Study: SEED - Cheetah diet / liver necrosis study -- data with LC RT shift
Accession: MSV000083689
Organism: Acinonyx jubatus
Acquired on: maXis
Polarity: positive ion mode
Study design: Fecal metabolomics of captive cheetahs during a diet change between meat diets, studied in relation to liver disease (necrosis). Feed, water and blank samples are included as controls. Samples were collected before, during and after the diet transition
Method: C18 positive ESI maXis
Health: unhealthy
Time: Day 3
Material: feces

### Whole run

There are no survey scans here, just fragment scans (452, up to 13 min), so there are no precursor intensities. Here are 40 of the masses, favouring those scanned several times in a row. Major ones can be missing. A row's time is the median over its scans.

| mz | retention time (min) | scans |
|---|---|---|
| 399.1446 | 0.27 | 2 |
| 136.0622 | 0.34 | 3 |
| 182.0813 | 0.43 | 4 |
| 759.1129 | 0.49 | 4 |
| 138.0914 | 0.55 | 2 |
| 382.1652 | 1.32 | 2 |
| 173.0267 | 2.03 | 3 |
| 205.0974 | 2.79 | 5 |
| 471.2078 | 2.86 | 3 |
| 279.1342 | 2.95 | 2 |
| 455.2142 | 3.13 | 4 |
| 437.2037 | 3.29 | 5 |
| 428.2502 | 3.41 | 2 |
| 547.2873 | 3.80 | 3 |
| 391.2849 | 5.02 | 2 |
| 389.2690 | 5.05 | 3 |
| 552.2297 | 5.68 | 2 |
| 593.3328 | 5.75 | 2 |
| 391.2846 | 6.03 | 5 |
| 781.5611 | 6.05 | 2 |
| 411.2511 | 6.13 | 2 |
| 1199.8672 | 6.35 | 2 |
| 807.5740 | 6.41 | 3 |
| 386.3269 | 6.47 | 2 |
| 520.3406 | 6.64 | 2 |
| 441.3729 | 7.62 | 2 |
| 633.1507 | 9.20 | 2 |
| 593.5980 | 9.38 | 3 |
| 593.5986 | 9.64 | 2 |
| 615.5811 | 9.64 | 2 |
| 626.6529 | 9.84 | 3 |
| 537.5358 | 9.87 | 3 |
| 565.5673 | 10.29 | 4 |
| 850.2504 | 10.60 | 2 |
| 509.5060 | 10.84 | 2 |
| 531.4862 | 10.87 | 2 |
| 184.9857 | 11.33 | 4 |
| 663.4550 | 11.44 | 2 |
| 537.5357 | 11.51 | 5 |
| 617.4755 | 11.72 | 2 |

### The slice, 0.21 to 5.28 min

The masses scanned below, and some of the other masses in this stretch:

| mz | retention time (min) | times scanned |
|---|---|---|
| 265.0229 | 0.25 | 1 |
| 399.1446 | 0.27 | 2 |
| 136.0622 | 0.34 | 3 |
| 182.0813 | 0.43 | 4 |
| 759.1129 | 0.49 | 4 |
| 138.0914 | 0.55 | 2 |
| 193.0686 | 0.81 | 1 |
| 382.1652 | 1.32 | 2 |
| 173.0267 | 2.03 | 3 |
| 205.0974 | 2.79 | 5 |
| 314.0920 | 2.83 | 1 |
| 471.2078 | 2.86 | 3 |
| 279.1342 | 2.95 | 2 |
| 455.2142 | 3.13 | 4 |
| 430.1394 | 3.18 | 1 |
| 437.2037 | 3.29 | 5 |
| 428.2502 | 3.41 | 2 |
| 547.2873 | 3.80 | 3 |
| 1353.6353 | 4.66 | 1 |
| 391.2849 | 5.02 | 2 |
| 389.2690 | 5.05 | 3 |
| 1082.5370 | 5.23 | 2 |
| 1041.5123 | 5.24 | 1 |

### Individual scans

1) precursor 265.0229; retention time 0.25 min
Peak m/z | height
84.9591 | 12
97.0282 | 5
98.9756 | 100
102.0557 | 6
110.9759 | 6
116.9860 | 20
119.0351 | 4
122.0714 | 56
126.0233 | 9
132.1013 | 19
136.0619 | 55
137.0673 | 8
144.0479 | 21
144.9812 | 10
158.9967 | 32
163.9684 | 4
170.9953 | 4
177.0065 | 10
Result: Losses from the precursor: C6H12O6 to 84.9591. Small ions: 97.0282 C5H5O2+. No formula scored well. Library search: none.

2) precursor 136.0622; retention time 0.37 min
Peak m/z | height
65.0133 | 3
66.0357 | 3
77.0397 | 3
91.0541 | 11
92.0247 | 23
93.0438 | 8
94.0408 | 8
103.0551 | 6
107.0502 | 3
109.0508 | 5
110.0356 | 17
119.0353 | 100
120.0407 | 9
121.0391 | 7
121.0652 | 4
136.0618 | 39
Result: Composition C5H6N5+; not identified further. Class: Imidazopyrimidines.
Assigned peaks:
- 92.0247: C4H2N3+
- 94.0408: C4H4N3+
- 109.0508: C4H5N4+
- 119.0353: C5H3N4+
- 136.0618: C5H6N5+ precursor

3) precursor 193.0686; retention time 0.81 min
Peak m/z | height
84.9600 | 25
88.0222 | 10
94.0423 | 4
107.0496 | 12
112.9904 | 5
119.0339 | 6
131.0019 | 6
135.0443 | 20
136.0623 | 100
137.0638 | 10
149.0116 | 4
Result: Small ions: 119.0339 C4H7O4+, 107.0496 C7H7O+. No formula scored well. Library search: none.

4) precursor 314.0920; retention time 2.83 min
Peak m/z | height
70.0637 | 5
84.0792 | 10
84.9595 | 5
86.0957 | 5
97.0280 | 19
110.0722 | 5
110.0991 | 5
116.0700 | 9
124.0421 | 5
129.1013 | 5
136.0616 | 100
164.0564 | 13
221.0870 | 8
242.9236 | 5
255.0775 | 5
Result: Likely formula C11H15N5O4S ([M+H]+, ion C11H16N5O4S+). Class: 5'-deoxyribonucleosides.
Assigned peaks:
- 86.0957: C5H12N+
- 97.0280: C5H5O2+
- 110.0722: C5H8N3+
- 116.0700: C5H10NO2+
- 124.0421: C3H10NO2S+
- 136.0616: C5H6N5+
- 164.0564: C6H6N5O+

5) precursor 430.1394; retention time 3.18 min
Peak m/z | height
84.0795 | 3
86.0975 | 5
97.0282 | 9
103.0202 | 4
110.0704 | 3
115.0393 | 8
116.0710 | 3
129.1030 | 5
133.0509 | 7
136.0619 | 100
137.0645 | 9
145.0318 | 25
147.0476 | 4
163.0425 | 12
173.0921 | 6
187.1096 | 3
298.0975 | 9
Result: Small ions: 173.0921 C7H13N2O3+, 136.0619 C5H6N5+, 133.0509 C6H5N4+, 115.0393 C5H7O3+, 97.0282 C5H5O2+. Possible markers: 136.0619 (protonated adenine). No formula scored well. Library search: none.

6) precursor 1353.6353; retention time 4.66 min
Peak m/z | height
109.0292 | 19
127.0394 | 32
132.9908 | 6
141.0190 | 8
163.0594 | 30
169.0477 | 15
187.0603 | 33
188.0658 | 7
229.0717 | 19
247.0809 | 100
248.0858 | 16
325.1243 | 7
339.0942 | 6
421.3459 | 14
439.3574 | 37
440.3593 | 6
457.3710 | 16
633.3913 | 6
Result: Composition C63H101O31+; not identified further. Class: Organooxygen compounds.
Assigned peaks:
- 109.0292: C6H5O2+
- 127.0394: C6H7O3+
- 141.0190: C6H5O4+
- 163.0594: C6H11O5+
- 187.0603: C8H11O5+
- 229.0717: C10H13O6+
- 247.0809: C10H15O7+
- 421.3459: C30H45O+
- 439.3574: C30H47O2+

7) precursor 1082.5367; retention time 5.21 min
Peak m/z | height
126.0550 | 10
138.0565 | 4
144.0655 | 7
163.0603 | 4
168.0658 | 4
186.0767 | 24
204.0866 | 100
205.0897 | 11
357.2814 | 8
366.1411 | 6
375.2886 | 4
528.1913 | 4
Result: Composition C50H84NO24+; not identified further. Another ion of the same compound would help confirm this.
Assigned peaks:
- 126.0550: C6H8NO2+
- 144.0655: C6H10NO3+
- 186.0767: C8H12NO4+
- 204.0866: C8H14NO5+
- 375.2886: C24H39O3+

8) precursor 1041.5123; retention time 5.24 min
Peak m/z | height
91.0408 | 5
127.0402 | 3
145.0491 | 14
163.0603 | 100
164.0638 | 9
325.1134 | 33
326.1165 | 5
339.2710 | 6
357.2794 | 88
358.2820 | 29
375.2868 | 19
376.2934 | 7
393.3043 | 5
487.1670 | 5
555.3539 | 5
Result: Composition C48H81O24+; not identified further.
Assigned peaks:
- 145.0491: C6H9O4+
- 163.0603: C6H11O5+
- 325.1134: C12H21O10+
- 357.2794: C24H37O2+
- 487.1670: C18H31O15+

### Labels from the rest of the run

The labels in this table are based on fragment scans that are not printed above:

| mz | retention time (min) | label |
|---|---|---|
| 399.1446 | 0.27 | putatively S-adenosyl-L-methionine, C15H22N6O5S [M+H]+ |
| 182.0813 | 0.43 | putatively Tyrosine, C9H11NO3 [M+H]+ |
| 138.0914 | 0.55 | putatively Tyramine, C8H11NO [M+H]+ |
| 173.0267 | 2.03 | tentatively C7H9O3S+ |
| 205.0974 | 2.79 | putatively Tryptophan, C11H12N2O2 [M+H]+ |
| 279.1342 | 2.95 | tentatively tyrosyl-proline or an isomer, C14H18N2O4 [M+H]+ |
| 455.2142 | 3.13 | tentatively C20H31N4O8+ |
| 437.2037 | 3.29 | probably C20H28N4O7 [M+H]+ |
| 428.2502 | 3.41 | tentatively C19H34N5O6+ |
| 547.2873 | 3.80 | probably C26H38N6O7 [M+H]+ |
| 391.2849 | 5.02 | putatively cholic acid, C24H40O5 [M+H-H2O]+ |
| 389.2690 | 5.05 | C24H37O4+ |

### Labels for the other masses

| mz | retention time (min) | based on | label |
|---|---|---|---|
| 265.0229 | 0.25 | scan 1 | not assigned |
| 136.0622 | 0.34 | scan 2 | C5H6N5+ |
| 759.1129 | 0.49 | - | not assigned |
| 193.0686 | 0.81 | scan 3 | not assigned |
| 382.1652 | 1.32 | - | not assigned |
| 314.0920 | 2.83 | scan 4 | probably C11H15N5O4S [M+H]+ |
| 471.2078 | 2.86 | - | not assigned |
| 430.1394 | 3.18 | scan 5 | not assigned |
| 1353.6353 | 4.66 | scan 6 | C63H101O31+ |
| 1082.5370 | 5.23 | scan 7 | probably C50H84NO24+ |
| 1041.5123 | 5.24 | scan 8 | C48H81O24+ |